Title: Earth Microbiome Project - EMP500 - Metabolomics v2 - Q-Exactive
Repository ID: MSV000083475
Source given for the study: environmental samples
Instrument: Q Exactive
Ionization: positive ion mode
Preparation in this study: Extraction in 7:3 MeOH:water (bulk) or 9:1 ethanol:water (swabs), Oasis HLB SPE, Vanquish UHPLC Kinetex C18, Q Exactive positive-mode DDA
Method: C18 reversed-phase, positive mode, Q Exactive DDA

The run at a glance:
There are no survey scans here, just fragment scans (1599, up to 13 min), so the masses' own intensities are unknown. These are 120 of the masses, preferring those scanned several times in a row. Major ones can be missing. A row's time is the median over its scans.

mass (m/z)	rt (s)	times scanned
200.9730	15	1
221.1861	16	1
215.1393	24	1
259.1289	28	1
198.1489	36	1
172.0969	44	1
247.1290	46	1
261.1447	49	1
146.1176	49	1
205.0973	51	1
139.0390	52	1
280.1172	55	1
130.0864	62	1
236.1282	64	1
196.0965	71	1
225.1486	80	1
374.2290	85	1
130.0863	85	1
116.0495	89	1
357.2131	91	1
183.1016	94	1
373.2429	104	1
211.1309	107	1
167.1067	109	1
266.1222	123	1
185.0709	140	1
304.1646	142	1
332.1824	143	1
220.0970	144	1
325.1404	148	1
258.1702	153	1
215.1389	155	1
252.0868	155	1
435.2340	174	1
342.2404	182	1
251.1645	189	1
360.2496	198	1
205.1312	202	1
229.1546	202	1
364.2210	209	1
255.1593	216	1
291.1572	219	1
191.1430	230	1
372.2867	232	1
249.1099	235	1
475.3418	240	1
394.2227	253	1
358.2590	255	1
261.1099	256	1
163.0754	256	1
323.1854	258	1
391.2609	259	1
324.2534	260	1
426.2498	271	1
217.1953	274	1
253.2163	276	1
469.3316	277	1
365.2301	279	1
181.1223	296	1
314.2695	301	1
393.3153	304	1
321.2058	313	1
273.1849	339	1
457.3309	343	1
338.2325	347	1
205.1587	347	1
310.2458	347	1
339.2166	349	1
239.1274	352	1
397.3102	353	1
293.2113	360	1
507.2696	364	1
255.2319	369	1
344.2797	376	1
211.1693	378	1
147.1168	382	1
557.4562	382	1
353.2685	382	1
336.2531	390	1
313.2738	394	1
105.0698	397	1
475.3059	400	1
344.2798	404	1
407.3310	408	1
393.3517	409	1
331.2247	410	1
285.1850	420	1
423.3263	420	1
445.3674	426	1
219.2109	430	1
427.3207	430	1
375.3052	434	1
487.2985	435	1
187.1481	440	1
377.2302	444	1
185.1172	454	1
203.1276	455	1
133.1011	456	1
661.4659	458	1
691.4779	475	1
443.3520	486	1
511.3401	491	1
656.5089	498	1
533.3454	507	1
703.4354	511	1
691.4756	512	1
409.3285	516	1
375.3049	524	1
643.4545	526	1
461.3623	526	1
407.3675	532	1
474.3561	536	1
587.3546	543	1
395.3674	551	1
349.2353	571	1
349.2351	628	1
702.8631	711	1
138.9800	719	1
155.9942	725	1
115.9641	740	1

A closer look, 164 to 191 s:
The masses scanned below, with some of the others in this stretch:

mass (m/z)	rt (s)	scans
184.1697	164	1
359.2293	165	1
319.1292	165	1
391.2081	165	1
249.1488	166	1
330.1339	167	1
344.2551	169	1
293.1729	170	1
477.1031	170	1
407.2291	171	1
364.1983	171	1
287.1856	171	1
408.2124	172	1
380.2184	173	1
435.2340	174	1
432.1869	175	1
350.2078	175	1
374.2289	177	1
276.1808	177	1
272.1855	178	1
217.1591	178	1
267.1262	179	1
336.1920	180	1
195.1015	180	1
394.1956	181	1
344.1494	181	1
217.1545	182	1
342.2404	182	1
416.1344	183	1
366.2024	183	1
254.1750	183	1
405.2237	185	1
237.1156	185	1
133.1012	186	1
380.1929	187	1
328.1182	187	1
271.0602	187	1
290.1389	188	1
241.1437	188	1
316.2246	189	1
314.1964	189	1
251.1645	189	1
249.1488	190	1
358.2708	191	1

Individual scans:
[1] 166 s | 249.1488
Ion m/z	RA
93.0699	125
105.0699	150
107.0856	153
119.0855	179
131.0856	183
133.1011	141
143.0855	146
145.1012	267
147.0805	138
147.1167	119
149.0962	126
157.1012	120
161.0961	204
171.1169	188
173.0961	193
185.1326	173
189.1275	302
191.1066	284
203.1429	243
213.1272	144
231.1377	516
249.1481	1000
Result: [M+H-2H2O]+, C15H24O5, CC1CCC2C(C)C(O)OC3OC4(C)CCC1C32OO4, Dihydroartemisinin [level 2]. Compound class: Lipids and lipid-like molecules > Prenol lipids.
Assigned peaks:
  m/z 249.1481 precursor
  m/z 231.1377 C15H19O2+
  m/z 213.1272 C15H17O+
  m/z 203.1429 C14H19O+
  m/z 191.1066 C12H15O2+
  m/z 189.1275 C13H17O+
  m/z 185.1326 C14H17+
  m/z 173.0961 C12H13O+
  m/z 171.1169 C13H15+
  m/z 161.0961 C11H13O+
  m/z 157.1012 C12H13+
  m/z 149.0962 C10H13O+
  m/z 147.0805 C10H11O+
  m/z 143.0855 C11H11+
  m/z 119.0855 C9H11+
  m/z 107.0856 C8H11+
  m/z 105.0699 C8H9+
  m/z 93.0699 C7H9+

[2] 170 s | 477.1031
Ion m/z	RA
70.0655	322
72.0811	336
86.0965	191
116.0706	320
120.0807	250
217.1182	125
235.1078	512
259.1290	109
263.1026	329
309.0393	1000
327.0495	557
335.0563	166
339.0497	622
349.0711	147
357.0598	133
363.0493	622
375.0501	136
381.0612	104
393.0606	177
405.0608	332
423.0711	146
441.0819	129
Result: Neutral losses: 2 H2O to 441.0819, 3 H2O to 423.0711. By mass alone: 120.0807 C8H10N+, 116.0706 C5H10NO2+, 86.0965 C5H12N+, 72.0811 C4H10N+, 70.0655 C4H8N+. Often a marker: 120.0807 (phenylalanine immonium), 86.0965 (leucine or isoleucine immonium), 70.0655 (proline immonium); isomers are possible.

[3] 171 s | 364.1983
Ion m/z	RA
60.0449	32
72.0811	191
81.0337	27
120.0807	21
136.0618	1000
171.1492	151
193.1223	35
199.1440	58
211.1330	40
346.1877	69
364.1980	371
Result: Likely formula C17H25N5O4 ([M+H]+, ion C17H26N5O4+).
Assigned peaks:
  m/z 364.1980 precursor
  m/z 346.1877 C17H24N5O3+
  m/z 199.1440 C10H19N2O2+
  m/z 171.1492 C9H19N2O+
  m/z 136.0618 C5H6N5+
  m/z 72.0811 C4H10N+

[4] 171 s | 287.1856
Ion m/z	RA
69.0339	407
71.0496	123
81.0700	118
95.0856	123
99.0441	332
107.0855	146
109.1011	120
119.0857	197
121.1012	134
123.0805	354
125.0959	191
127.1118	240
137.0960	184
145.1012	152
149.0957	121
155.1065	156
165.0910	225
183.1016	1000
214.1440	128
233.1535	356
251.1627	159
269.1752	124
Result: C15H27O5+ fits the precursor's mass; [M+H]+ of C15H26O5. Structure not assigned.
Assigned peaks:
  m/z 269.1752 C15H25O4+
  m/z 233.1535 C15H21O2+
  m/z 183.1016 C10H15O3+
  m/z 155.1065 C9H15O2+
  m/z 149.0957 C10H13O+
  m/z 137.0960 C9H13O+
  m/z 127.1118 C8H15O+
  m/z 125.0959 C8H13O+
  m/z 123.0805 C8H11O+
  m/z 119.0857 C9H11+
  m/z 109.1011 C8H13+
  m/z 107.0855 C8H11+
  m/z 99.0441 C5H7O2+
  m/z 95.0856 C7H11+
  m/z 81.0700 C6H9+
  m/z 71.0496 C4H7O+
  m/z 69.0339 C4H5O+

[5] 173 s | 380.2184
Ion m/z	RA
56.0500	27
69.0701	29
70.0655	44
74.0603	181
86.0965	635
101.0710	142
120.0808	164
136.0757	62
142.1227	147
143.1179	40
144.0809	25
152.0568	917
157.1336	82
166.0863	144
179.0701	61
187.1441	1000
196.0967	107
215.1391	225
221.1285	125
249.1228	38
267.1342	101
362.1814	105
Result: Likely formula C19H29N3O5 ([M+H]+, ion C19H30N3O5+). Class: Polypeptides.
Structure candidates for C19H29N3O5 [M+H]+, most likely first:
  0.49 Ile-Thr-Phe, CCC(C)C(N)C(=O)NC(C(=O)NC(Cc1ccccc1)C(=O)O)C(C)O
  0.51 none of these
Assigned peaks:
  m/z 267.1342 C13H19N2O4+
  m/z 221.1285 C12H17N2O2+
  m/z 215.1391 C10H19N2O3+
  m/z 196.0967 C10H14NO3+
  m/z 187.1441 C9H19N2O2+
  m/z 179.0701 C10H11O3+
  m/z 166.0863 C9H12NO2+
  m/z 157.1336 C8H17N2O+
  m/z 142.1227 C8H16NO+
  m/z 136.0757 C8H10NO+
  m/z 120.0808 C8H10N+
  m/z 101.0710 C4H9N2O+
  m/z 86.0965 C5H12N+
  m/z 74.0603 C3H8NO+
  m/z 70.0655 C4H8N+

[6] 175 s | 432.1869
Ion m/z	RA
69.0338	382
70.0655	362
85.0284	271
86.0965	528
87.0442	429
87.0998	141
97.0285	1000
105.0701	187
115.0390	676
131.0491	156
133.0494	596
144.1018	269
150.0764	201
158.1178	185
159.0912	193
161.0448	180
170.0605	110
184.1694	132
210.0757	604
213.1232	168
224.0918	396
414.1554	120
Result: Composition C19H30NO10+; not identified further.
Assigned peaks:
  m/z 224.0918 C11H14NO4+
  m/z 210.0757 C10H12NO4+
  m/z 184.1694 C11H22NO+
  m/z 170.0605 C11H8NO+
  m/z 161.0448 C6H9O5+
  m/z 158.1178 C8H16NO2+
  m/z 150.0764 C5H12NO4+
  m/z 133.0494 C5H9O4+
  m/z 131.0491 C9H7O+
  m/z 115.0390 C5H7O3+
  m/z 105.0701 C8H9+
  m/z 97.0285 C5H5O2+
  m/z 87.0442 C4H7O2+
  m/z 85.0284 C4H5O2+
  m/z 69.0338 C4H5O+

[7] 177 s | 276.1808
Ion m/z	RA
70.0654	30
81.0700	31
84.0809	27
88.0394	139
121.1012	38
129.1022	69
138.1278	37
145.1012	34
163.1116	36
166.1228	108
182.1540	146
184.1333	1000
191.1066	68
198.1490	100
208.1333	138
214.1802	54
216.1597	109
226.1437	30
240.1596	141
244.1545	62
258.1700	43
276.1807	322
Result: Likely formula C13H25NO5 ([M+H]+, ion C13H26NO5+).
Assigned peaks:
  m/z 276.1807 precursor
  m/z 258.1700 C13H24NO4+
  m/z 244.1545 C12H22NO4+
  m/z 240.1596 C13H22NO3+
  m/z 216.1597 C11H22NO3+
  m/z 214.1802 C12H24NO2+
  m/z 208.1333 C12H18NO2+
  m/z 198.1490 C11H20NO2+
  m/z 191.1066 C12H15O2+
  m/z 184.1333 C10H18NO2+
  m/z 182.1540 C11H20NO+
  m/z 166.1228 C10H16NO+
  m/z 88.0394 C3H6NO2+

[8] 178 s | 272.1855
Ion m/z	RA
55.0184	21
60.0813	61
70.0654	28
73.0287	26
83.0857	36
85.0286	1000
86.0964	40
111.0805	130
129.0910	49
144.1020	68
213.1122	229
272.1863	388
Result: Fragments are those of a acylcarnitine. Mass fits CAR 7:1, C14H25NO4, as [M+H]+. The chain is known only by its carbons and double bonds.
Assigned peaks:
  m/z 272.1863 precursor
  m/z 213.1122 C11H17O4+
  m/z 144.1020 C7H14NO2+
  m/z 129.0910 C7H13O2+
  m/z 111.0805 C7H11O+
  m/z 85.0286 C4H5O2+
  m/z 60.0813 C3H10N+

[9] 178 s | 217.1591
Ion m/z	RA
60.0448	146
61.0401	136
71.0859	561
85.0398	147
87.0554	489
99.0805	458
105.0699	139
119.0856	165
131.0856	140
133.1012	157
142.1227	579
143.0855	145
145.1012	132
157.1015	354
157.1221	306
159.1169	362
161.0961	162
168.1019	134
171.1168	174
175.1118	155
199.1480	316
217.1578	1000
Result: Neutral losses: H2O to 199.1480, C3H6 to 175.1118, C2H6O to 171.1168, C4H8 to 161.0961. By mass alone: 171.1168 C13H15+, 159.1169 C12H15+, 157.1015 C12H13+, 143.0855 C11H11+, 119.0856 C9H11+, 105.0699 C8H9+, 99.0805 C6H11O+, 71.0859 C5H11+.

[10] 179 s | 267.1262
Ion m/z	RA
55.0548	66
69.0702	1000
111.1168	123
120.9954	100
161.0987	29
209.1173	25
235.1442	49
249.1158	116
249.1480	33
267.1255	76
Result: Neutral losses: H2O to 249.1158. By mass alone: 111.1168 C8H15+, 69.0702 C5H9+. Formula candidates: C11H23O5S+ 0.49.

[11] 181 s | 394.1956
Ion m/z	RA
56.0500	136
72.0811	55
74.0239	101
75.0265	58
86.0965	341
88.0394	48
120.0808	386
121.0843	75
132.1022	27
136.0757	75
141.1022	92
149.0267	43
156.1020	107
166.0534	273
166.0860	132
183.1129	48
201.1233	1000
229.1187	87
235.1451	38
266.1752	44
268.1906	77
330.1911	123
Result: Likely formula C19H27N3O6 ([M+H]+, ion C19H28N3O6+). Class: Polypeptides.
Structure candidates for C19H27N3O6 [M+H]+, most likely first:
  0.52 Asp-Ile-Phe, CCC(C)C(NC(=O)C(N)CC(=O)O)C(=O)NC(Cc1ccccc1)C(=O)O
  0.07 Asp-Leu-Phe, CC(C)CC(NC(=O)C(N)CC(=O)O)C(=O)NC(Cc1ccccc1)C(=O)O
  0.41 none of these
Assigned peaks:
  m/z 268.1906 C15H26NO3+
  m/z 266.1752 C15H24NO3+
  m/z 229.1187 C10H17N2O4+
  m/z 201.1233 C9H17N2O3+
  m/z 183.1129 C9H15N2O2+
  m/z 166.0860 C9H12NO2+
  m/z 166.0534 C11H6N2+•
  m/z 156.1020 C8H14NO2+
  m/z 141.1022 C7H13N2O+
  m/z 136.0757 C8H10NO+
  m/z 120.0808 C8H10N+
  m/z 88.0394 C3H6NO2+
  m/z 86.0965 C5H12N+
  m/z 74.0239 C2H4NO2+
  m/z 72.0811 C4H10N+
  m/z 56.0500 C3H6N+

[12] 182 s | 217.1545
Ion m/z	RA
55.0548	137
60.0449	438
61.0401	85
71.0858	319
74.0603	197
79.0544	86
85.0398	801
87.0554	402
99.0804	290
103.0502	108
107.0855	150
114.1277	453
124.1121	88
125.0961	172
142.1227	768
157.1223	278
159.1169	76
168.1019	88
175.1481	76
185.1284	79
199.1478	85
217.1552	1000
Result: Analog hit: prima-1 | O=C1C2CCN(CC2)C1(CO)CO | [M+NH4]+ | delta +14.0157 | +CH2. 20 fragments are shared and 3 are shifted. Likely C10H17NO3, observed as [M+NH4]+. Reads as one more CH2 (methylated form or homolog). The link is tentative.
Assigned peaks:
  m/z 217.1552 precursor
  m/z 185.1284 C9H17N2O2+
  m/z 168.1019 C9H14NO2+
  m/z 157.1223 C9H17O2+
  m/z 142.1227 C8H16NO+
  m/z 125.0961 C8H13O+
  m/z 124.1121 C8H14N+
  m/z 114.1277 C7H16N+
  m/z 107.0855 C8H11+
  m/z 103.0502 C3H7N2O2+
  m/z 99.0804 C6H11O+
  m/z 87.0554 C3H7N2O+
  m/z 85.0398 C3H5N2O+
  m/z 79.0544 C6H7+
  m/z 74.0603 C3H8NO+
  m/z 71.0858 C5H11+
  m/z 60.0449 C2H6NO+
  m/z 55.0548 C4H7+

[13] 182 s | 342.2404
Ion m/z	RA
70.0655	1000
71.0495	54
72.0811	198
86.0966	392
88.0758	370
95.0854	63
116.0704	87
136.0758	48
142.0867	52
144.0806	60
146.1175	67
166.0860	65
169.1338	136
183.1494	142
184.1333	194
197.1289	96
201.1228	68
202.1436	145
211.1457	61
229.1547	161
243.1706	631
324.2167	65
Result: Likely formula C17H31N3O4 ([M+H]+, ion C17H32N3O4+).
Assigned peaks:
  m/z 243.1706 C12H23N2O3+
  m/z 229.1547 C11H21N2O3+
  m/z 202.1436 C10H20NO3+
  m/z 201.1228 C9H17N2O3+
  m/z 197.1289 C10H17N2O2+
  m/z 184.1333 C10H18NO2+
  m/z 183.1494 C10H19N2O+
  m/z 169.1338 C9H17N2O+
  m/z 166.0860 C9H12NO2+
  m/z 146.1175 C7H16NO2+
  m/z 144.0806 C10H10N+
  m/z 142.0867 C7H12NO2+
  m/z 136.0758 C8H10NO+
  m/z 116.0704 C5H10NO2+
  m/z 95.0854 C7H11+
  m/z 88.0758 C4H10NO+
  m/z 86.0966 C5H12N+
  m/z 72.0811 C4H10N+
  m/z 71.0495 C4H7O+
  m/z 70.0655 C4H8N+

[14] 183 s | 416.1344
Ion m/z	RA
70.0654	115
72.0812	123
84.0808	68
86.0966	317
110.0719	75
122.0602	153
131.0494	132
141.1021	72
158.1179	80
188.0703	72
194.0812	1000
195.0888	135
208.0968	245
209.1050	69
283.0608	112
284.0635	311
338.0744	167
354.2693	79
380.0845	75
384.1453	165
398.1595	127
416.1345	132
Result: By mass alone: 158.1179 C8H16NO2+, 141.1021 C7H13N2O+, 122.0602 C7H8NO+, 86.0966 C5H12N+, 84.0808 C5H10N+, 72.0812 C4H10N+, 70.0654 C4H8N+. Often a marker: 86.0966 (leucine or isoleucine immonium); isomers are possible.

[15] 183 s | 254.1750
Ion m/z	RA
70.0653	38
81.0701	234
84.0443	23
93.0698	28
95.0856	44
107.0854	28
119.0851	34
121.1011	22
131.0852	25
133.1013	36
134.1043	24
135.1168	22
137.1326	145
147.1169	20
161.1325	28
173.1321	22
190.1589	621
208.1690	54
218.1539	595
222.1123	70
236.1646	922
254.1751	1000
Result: Likely formula C14H23NO3 ([M+H]+, ion C14H24NO3+).
Assigned peaks:
  m/z 254.1751 precursor
  m/z 236.1646 C14H22NO2+
  m/z 218.1539 C14H20NO+
  m/z 208.1690 C13H22NO+
  m/z 190.1589 C13H20N+
  m/z 137.1326 C10H17+
  m/z 95.0856 C7H11+
  m/z 81.0701 C6H9+
  m/z 70.0653 C4H8N+

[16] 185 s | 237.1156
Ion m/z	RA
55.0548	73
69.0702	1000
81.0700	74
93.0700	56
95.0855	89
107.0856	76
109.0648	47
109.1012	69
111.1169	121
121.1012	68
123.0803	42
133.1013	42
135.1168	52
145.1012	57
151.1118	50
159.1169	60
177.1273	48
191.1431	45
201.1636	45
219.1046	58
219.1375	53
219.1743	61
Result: By mass alone: 159.1169 C12H15+, 111.1169 C8H15+, 109.1012 C8H13+, 107.0856 C8H11+, 95.0855 C7H11+, 93.0700 C7H9+, 81.0700 C6H9+, 69.0702 C5H9+. Formula candidates: C10H21O4S+ 0.36.

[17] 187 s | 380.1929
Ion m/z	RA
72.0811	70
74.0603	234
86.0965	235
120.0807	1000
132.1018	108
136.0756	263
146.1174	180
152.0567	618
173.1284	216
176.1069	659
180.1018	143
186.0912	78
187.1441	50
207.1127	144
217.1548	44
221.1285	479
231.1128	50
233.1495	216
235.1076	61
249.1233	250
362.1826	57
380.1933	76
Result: Likely formula C17H25N5O5 ([M+H]+, ion C17H26N5O5+).
Assigned peaks:
  m/z 380.1933 precursor
  m/z 362.1826 C17H24N5O4+
  m/z 249.1233 C13H17N2O3+
  m/z 235.1076 C12H15N2O3+
  m/z 233.1495 C10H21N2O4+
  m/z 231.1128 C13H15N2O2+
  m/z 221.1285 C12H17N2O2+
  m/z 217.1548 C10H21N2O3+
  m/z 207.1127 C11H15N2O2+
  m/z 187.1441 C9H19N2O2+
  m/z 186.0912 C12H12NO+
  m/z 180.1018 C10H14NO2+
  m/z 176.1069 C11H14NO+
  m/z 173.1284 C8H17N2O2+
  m/z 152.0567 C5H6N5O+
  m/z 146.1174 C7H16NO2+
  m/z 136.0756 C8H10NO+
  m/z 132.1018 C6H14NO2+
  m/z 120.0807 C8H10N+
  m/z 86.0965 C5H12N+
  m/z 74.0603 C3H8NO+
  m/z 72.0811 C4H10N+

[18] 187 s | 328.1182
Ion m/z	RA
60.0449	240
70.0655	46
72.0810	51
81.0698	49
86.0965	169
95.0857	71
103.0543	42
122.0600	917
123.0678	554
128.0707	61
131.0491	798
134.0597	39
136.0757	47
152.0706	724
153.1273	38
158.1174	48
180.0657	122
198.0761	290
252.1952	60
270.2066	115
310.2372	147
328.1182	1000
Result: Likely formula C18H17NO5 ([M+H]+, ion C18H18NO5+).
Structure candidates for C18H17NO5 [M+H]+, most likely first:
  0.22 COc1cc(NC(=O)C=Cc2ccccc2)c(C(=O)O)cc1OC
  0.78 none of these
Assigned peaks:
  m/z 328.1182 precursor
  m/z 198.0761 C9H12NO4+
  m/z 180.0657 C9H10NO3+
  m/z 152.0706 C8H10NO2+
  m/z 136.0757 C8H10NO+
  m/z 134.0597 C8H8NO+
  m/z 131.0491 C9H7O+
  m/z 128.0707 C6H10NO2+
  m/z 123.0678 C7H9NO+•
  m/z 122.0600 C7H8NO+
  m/z 103.0543 C8H7+
  m/z 95.0857 C7H11+
  m/z 81.0698 C6H9+
  m/z 72.0810 C4H10N+
  m/z 70.0655 C4H8N+
  m/z 60.0449 C2H6NO+

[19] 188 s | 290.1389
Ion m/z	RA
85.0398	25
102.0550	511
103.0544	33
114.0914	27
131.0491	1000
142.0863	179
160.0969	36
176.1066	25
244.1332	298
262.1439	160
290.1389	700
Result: Composition C16H20NO4+; not identified further.
Assigned peaks:
  m/z 290.1389 precursor
  m/z 262.1439 C15H20NO3+
  m/z 244.1332 C15H18NO2+
  m/z 142.0863 C7H12NO2+
  m/z 131.0491 C9H7O+
  m/z 102.0550 C4H8NO2+

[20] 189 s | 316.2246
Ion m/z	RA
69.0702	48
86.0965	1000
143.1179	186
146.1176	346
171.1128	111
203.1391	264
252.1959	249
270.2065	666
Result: Composition C18H31NNaO2+; not identified further. Another ion of the same compound would help confirm this.
Assigned peaks:
  m/z 252.1959 C15H26NO2+
  m/z 146.1176 C7H16NO2+
  m/z 86.0965 C5H12N+
  m/z 69.0702 C5H9+

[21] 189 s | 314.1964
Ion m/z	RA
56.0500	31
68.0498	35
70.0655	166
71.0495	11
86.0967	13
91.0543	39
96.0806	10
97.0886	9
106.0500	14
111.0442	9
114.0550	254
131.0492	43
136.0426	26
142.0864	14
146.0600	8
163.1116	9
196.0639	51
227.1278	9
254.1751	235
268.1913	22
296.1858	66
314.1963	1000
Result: Composition C16H28NO5+; not identified further.
Assigned peaks:
  m/z 314.1963 precursor
  m/z 296.1858 C16H26NO4+
  m/z 268.1913 C15H26NO3+
  m/z 254.1751 C14H24NO3+
  m/z 142.0864 C7H12NO2+
  m/z 131.0492 C9H7O+
  m/z 114.0550 C5H8NO2+
  m/z 106.0500 C3H8NO3+
  m/z 91.0543 C7H7+
  m/z 86.0967 C5H12N+
  m/z 71.0495 C4H7O+
  m/z 70.0655 C4H8N+
  m/z 68.0498 C4H6N+
  m/z 56.0500 C3H6N+

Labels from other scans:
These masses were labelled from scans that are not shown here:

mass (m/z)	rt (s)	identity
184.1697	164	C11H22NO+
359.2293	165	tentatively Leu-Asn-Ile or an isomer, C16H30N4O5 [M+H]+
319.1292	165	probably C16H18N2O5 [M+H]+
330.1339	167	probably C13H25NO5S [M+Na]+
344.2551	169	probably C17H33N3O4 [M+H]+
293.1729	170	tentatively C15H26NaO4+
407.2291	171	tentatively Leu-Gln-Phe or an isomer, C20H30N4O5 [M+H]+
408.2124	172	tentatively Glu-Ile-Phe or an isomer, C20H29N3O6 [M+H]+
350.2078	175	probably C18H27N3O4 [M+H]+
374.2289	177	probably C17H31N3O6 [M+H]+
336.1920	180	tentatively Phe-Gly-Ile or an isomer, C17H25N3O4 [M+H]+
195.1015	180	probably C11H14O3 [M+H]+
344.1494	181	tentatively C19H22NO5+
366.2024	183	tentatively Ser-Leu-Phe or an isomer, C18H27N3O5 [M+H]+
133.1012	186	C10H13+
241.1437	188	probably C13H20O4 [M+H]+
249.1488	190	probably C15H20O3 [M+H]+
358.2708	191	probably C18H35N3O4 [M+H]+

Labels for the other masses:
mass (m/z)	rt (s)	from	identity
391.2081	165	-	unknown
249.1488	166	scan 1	putatively Dihydroartemisinin, C15H24O5 [M+H-2H2O]+
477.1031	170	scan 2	unknown
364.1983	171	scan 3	probably C17H25N5O4 [M+H]+
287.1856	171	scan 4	probably C15H26O5 [M+H]+
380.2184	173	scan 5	probably C19H29N3O5 [M+H]+
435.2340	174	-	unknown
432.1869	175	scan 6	C19H30NO10+
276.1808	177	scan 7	probably C13H25NO5 [M+H]+
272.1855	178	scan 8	CAR 7:1, C14H25NO4 [M+H]+
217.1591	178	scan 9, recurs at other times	unknown (perhaps background, or a peak's tail)
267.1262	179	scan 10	unknown
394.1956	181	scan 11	probably C19H27N3O6 [M+H]+
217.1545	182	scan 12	probably C10H17NO3 [M+NH4]+
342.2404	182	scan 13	probably C17H31N3O4 [M+H]+
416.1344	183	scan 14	unknown
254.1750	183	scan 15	probably C14H23NO3 [M+H]+
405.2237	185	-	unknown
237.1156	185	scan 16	unknown
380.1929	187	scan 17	probably C17H25N5O5 [M+H]+
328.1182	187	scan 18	probably C18H17NO5 [M+H]+
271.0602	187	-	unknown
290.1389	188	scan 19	C16H20NO4+
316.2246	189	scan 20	probably C18H31NNaO2+
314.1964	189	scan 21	C16H28NO5+
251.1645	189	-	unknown